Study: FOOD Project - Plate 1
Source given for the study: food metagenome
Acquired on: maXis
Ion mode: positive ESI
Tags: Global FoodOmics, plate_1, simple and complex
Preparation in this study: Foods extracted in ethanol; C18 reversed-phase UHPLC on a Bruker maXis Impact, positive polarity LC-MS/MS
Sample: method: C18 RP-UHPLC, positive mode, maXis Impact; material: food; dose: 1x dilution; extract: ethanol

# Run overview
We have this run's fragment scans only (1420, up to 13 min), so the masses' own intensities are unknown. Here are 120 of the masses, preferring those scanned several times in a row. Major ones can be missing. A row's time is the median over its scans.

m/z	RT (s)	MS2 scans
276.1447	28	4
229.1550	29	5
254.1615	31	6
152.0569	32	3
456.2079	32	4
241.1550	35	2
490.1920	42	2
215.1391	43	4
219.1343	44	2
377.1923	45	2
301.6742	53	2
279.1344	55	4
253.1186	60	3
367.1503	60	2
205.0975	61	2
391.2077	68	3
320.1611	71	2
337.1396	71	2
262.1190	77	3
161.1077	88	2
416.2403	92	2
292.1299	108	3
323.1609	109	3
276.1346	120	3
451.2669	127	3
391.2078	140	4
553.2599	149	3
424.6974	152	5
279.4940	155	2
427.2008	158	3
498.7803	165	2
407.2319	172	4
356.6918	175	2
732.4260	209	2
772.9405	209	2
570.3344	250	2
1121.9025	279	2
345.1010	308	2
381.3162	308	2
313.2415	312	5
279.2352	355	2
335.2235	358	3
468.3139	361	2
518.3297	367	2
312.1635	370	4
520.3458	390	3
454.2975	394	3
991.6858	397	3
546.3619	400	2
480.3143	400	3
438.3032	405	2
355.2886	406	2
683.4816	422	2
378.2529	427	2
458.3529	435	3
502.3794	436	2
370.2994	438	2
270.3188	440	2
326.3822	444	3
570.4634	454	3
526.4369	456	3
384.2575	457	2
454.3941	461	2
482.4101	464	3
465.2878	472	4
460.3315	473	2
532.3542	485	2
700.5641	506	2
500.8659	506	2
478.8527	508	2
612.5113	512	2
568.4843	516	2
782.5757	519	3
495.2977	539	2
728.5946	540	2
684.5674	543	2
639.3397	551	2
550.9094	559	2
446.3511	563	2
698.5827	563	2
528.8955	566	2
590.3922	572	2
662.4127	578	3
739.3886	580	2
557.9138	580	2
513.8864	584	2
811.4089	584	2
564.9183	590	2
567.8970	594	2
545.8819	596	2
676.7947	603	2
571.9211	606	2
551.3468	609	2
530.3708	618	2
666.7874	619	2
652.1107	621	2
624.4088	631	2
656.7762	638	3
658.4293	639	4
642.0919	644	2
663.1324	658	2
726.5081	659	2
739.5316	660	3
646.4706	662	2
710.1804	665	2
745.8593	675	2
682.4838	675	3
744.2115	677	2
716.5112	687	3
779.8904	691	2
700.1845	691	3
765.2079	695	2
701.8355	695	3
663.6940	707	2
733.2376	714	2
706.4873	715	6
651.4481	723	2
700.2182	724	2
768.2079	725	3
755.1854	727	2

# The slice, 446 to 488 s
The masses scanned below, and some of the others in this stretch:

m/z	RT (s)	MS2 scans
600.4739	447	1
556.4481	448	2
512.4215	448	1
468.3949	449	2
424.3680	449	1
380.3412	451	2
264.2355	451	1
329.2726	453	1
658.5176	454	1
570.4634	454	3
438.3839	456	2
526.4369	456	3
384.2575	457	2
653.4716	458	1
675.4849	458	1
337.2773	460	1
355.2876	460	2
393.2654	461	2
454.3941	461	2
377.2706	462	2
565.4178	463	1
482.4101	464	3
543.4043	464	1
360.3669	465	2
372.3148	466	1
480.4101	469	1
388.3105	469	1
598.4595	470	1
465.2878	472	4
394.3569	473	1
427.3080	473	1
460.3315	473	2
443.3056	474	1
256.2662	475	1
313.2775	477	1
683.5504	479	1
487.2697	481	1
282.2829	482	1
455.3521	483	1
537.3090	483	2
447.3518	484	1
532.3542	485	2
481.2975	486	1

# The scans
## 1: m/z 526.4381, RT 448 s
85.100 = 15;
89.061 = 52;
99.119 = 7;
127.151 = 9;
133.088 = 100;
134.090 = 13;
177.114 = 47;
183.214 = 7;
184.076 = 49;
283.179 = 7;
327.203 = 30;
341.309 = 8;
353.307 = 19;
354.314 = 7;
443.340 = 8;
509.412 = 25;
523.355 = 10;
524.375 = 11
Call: Neutral losses: NH3 to 509.412. By mass alone: 89.061 C4H9O2+, 85.100 C6H13+.

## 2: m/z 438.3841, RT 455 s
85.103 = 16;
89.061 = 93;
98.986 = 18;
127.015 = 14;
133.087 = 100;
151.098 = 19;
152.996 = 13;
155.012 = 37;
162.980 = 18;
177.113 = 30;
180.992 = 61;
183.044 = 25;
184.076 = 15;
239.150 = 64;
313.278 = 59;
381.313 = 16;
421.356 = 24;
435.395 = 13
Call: C23H52NO6+; most likely C23H48O6 as [M+NH4]+. No structure assigned. A better scan would help confirm this.
Candidates for C23H48O6 [M+NH4]+, with the chance of each: 2-[2-[2-[2-(2-tridecoxyethoxy)ethoxy]ethoxy]ethoxy]ethanol, CCCCCCCCCCCCCOCCOCCOCCOCCOCCO (0.32) | not listed (0.68)
Annotated peaks: m/z 151.098 C6H15O4+ | m/z 239.150 C10H23O6+ | m/z 421.356 C23H49O6+ (loss of NH3)

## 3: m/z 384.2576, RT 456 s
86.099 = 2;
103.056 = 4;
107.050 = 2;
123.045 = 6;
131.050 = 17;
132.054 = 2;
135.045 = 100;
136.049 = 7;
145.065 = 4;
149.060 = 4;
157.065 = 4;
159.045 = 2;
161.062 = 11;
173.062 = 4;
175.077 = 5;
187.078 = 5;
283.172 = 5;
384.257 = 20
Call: Composition C24H34NO3+; not identified further. Class: Benzodioxoles.
Annotated peaks: m/z 123.045 C7H7O2+ | m/z 131.050 C9H7O+ | m/z 135.045 C8H7O2+ | m/z 175.077 C11H11O2+ | m/z 283.172 C19H23O2+ | m/z 384.257 precursor

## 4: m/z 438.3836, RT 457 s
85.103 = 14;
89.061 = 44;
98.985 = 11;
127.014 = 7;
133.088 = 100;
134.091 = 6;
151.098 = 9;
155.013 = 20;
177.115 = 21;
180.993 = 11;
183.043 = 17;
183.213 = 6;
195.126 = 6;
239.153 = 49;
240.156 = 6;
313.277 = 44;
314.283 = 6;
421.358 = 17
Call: Ion formula probably C23H52NO6+. A better scan would help confirm this.

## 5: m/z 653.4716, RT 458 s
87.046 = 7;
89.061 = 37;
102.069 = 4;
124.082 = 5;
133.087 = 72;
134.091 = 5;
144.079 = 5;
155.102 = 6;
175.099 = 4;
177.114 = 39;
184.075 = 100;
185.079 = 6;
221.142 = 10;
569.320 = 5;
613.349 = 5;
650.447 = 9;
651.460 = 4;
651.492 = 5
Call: By mass alone: 89.061 C4H9O2+, 87.046 C4H7O2+.

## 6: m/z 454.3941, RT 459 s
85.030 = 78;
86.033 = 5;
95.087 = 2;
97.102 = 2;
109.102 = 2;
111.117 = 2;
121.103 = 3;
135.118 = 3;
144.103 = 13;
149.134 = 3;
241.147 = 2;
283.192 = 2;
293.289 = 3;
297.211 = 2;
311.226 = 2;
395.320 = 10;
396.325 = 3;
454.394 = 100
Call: A weak lead: CAR 20:1, C27H52NO4, [M]+.
Annotated peaks: m/z 85.030 C4H5O2+ | m/z 121.103 C9H13+ | m/z 135.118 C10H15+ | m/z 144.103 C7H14NO2+ | m/z 395.320 C24H43O4+ (loss of C3H9N) | m/z 454.394 precursor

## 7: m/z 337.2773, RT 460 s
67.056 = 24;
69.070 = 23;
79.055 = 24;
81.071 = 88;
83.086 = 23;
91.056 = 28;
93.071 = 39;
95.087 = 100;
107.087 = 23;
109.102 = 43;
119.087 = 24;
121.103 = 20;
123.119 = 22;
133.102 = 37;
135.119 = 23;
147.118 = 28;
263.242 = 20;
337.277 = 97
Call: A weak lead: MG 18:2, C21H38O4, [M+H-H2O]+.
Annotated peaks: m/z 69.070 C5H9+ | m/z 79.055 C6H7+ | m/z 81.071 C6H9+ | m/z 83.086 C6H11+ | m/z 93.071 C7H9+ | m/z 95.087 C7H11+ | m/z 107.087 C8H11+ | m/z 109.102 C8H13+ | m/z 121.103 C9H13+ | m/z 133.102 C10H13+ | m/z 147.118 C11H15+ | m/z 337.277 precursor

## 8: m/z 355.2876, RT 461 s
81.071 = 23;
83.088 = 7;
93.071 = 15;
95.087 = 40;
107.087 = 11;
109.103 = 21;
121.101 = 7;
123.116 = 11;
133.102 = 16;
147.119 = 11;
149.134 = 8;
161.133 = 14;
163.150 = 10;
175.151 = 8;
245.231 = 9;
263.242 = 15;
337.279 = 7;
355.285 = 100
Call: Elutes with scan 7, and together they fit one molecule, C21H38O4, as [M+H-H2O]+ there and [M+H]+ here. So this ion is probably C21H39O4+.

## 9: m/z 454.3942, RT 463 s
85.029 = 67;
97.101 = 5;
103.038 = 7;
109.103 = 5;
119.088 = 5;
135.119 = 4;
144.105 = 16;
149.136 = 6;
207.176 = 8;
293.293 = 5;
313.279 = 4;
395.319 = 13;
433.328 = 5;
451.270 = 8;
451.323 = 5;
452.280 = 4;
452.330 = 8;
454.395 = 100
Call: Neutral losses: C3H9N to 395.319. By mass alone: 103.038 C4H7O3+, 97.101 C7H13+, 85.029 C4H5O2+.

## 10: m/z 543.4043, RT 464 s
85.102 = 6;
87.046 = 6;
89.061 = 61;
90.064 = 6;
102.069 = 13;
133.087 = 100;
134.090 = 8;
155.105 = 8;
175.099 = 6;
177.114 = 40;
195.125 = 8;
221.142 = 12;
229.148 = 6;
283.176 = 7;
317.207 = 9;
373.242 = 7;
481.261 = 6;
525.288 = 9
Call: By mass alone: 89.061 C4H9O2+, 85.102 C6H13+.

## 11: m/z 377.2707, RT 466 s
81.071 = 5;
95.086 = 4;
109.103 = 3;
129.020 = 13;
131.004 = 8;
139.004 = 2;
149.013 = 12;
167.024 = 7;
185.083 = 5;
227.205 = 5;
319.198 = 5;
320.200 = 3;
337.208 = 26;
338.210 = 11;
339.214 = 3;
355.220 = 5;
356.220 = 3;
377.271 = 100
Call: By mass alone: 95.086 C7H11+, 81.071 C6H9+.

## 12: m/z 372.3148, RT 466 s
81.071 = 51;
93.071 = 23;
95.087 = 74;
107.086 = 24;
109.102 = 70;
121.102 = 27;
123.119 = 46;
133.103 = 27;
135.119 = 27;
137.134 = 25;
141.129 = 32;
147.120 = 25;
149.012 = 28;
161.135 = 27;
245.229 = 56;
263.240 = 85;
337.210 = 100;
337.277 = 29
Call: Neutral losses: H2O + NH3 to 337.277. By mass alone: 121.102 C9H13+, 109.102 C8H13+, 107.086 C8H11+, 95.087 C7H11+, 93.071 C7H9+, 81.071 C6H9+.

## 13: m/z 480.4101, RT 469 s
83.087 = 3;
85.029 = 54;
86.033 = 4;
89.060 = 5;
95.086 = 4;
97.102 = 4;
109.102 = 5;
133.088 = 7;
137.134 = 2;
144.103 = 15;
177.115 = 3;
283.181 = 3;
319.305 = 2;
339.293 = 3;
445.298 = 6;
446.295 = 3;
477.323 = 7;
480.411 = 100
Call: By mass alone: 144.103 C7H14NO2+, 109.102 C8H13+, 97.102 C7H13+, 95.086 C7H11+, 89.060 C4H9O2+, 85.029 C4H5O2+.

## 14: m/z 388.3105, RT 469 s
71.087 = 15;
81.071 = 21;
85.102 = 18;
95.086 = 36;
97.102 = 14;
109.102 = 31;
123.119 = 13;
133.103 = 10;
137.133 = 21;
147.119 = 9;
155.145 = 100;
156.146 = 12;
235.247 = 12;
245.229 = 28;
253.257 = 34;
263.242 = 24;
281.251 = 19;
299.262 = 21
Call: By mass alone: 137.133 C10H17+, 109.102 C8H13+, 97.102 C7H13+, 95.086 C7H11+, 85.102 C6H13+, 81.071 C6H9+, 71.087 C5H11+.

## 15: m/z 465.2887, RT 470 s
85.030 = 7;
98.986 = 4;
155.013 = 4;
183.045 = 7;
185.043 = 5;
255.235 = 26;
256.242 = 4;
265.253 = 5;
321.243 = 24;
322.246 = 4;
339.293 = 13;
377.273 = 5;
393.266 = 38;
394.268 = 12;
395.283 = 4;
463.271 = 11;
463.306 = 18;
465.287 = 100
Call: By mass alone: 85.030 C4H5O2+.

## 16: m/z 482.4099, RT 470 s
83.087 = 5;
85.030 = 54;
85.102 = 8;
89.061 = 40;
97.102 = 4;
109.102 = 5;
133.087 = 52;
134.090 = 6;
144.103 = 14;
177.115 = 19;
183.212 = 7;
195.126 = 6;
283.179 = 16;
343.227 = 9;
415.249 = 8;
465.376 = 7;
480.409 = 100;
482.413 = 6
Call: C25H56NO7+; most likely C25H52O7 as [M+NH4]+. No structure assigned. A better scan would help confirm this.
Candidates for C25H52O7 [M+NH4]+, with the chance of each: CCCCCCCCCCCCCOCCOCCOCCOCCOCCOCCO (0.22) | CCCCCCCCCCCC(C)OCCOCCOCCOCCOCCOCCO (in silico) (0.06) | not listed (0.72)
Annotated peaks: m/z 83.087 C6H11+ | m/z 85.030 C4H5O2+ | m/z 85.102 C6H13+ | m/z 97.102 C7H13+ | m/z 109.102 C8H13+ | m/z 183.212 C13H27+ | m/z 465.376 C25H53O7+ (loss of NH3)

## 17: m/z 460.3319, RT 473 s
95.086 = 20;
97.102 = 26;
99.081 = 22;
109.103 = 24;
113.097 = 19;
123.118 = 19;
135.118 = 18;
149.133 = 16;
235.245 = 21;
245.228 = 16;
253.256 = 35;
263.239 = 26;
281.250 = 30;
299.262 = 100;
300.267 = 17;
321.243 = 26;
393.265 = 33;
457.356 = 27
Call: By mass alone: 149.133 C11H17+, 135.118 C10H15+, 123.118 C9H15+, 109.103 C8H13+, 97.102 C7H13+, 95.086 C7H11+.

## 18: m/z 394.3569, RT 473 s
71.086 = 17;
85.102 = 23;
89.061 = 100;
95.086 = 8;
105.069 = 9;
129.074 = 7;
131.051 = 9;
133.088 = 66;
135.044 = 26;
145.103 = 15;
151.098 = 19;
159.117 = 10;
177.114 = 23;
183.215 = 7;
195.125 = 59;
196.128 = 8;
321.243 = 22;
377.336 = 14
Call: Tentatively 2-[2-[2-(2-tridecoxyethoxy)ethoxy]ethoxy]ethanol, CCCCCCCCCCCCCOCCOCCOCCOCCO or a related isomer (C21H44O5, [M+NH4]+).

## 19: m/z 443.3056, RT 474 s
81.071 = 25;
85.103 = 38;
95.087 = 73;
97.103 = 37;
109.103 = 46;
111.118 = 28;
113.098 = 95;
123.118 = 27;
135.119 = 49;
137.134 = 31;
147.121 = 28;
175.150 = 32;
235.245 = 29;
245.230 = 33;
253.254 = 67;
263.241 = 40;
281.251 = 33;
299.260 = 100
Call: Neutral losses: C6H10O5 to 281.251, C6H12O6 to 263.241. By mass alone: 123.118 C9H15+, 111.118 C8H15+, 95.087 C7H11+, 85.103 C6H13+, 81.071 C6H9+.

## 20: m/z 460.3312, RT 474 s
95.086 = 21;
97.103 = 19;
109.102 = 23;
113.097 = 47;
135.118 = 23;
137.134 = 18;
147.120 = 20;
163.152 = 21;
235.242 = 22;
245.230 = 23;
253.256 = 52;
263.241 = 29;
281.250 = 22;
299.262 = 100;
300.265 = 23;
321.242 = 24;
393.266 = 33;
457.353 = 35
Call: By mass alone: 137.134 C10H17+, 135.118 C10H15+, 113.097 C7H13O+, 109.102 C8H13+, 95.086 C7H11+.

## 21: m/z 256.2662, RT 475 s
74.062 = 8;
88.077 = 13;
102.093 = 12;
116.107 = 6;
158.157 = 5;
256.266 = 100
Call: Ion formula probably C16H34NO+.

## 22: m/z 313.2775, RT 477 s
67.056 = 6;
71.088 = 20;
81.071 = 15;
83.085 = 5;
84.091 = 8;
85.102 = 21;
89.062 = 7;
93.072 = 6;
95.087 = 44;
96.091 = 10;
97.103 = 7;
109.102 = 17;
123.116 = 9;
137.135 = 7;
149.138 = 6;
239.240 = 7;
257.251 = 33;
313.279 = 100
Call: By mass alone: 109.102 C8H13+, 95.087 C7H11+, 85.102 C6H13+, 83.085 C6H11+, 81.071 C6H9+, 67.056 C5H7+.

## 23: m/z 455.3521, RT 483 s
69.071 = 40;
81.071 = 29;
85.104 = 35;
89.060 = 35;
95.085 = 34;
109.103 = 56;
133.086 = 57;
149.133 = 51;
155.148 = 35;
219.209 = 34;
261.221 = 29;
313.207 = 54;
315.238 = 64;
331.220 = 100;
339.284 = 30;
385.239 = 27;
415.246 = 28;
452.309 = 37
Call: C30H47O3+; most likely C30H46O3 as [M+H]+. No structure assigned. Some main peaks are unassigned, so the spectrum may be mixed.

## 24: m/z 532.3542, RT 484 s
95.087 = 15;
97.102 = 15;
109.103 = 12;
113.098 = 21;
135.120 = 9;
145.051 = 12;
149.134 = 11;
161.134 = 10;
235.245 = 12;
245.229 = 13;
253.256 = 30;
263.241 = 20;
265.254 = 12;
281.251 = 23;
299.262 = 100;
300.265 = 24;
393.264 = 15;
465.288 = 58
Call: By mass alone: 113.098 C7H13O+, 109.103 C8H13+, 97.102 C7H13+, 95.087 C7H11+.

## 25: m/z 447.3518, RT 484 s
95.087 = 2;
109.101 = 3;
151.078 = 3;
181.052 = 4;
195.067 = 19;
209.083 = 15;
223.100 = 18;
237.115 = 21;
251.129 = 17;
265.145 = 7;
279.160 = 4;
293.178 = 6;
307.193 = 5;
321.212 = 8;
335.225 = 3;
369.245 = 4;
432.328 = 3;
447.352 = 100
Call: Candidate ion formulas, none certain: C25H51O4S+ 0.32. By mass alone: 109.101 C8H13+, 95.087 C7H11+.

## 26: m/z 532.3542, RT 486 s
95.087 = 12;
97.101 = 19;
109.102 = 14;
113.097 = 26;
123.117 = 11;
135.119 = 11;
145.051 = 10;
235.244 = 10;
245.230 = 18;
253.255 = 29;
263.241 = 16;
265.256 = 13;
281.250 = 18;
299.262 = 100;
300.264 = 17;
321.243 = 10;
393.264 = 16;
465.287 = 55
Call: By mass alone: 123.117 C9H15+, 113.097 C7H13O+, 109.102 C8H13+, 97.101 C7H13+, 95.087 C7H11+.

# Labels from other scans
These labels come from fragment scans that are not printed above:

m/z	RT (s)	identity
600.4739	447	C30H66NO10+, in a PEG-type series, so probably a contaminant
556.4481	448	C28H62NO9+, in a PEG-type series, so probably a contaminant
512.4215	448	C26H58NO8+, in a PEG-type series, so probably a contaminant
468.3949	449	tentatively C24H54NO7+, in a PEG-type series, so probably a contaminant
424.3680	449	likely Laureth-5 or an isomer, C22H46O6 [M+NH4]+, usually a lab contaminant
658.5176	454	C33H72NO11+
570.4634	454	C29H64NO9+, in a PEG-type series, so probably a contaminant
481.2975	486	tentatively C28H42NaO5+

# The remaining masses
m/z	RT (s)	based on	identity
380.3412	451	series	probably a PEG-type polymer or detergent, in a series 44.026 Da apart in neutral mass
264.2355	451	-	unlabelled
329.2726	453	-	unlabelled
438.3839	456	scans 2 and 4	probably C23H48O6 [M+NH4]+, in a PEG-type series, so probably a contaminant
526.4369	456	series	probably a PEG-type polymer or detergent, in a series 44.026 Da apart in neutral mass
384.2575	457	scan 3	C24H34NO3+
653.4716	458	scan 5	unlabelled
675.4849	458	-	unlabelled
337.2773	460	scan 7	tentatively MG 18:2, C21H38O4 [M+H-H2O]+
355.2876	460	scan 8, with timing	probably [M+H]+ of the molecule that gives 337.2773 (tentatively MG 18:2)
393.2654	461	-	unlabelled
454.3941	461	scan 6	tentatively CAR 20:1, C27H52NO4 [M]+
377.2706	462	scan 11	unlabelled
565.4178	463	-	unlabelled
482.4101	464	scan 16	probably C25H52O7 [M+NH4]+, in a PEG-type series, so probably a contaminant
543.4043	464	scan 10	unlabelled
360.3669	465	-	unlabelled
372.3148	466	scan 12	unlabelled
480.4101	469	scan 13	unlabelled
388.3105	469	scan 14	unlabelled
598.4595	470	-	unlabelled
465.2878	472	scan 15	unlabelled
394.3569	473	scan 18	tentatively 2-[2-[2-(2-tridecoxyethoxy)ethoxy]ethoxy]ethanol or an isomer, C21H44O5 [M+NH4]+, usually a lab contaminant
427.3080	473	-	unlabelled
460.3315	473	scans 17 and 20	unlabelled
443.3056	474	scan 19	unlabelled
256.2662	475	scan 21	tentatively C16H34NO+
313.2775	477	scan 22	unlabelled
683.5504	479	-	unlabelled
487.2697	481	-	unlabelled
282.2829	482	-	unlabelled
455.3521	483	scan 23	probably C30H46O3 [M+H]+ (the spectrum may be mixed)
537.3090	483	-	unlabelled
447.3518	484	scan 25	unlabelled
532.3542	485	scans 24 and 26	unlabelled

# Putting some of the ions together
- At 460 s, 2 masses probably come from one molecule, tentatively MG 18:2 (C21H38O4): 337.2773 [M+H-H2O]+ and 355.2876 [M+H]+.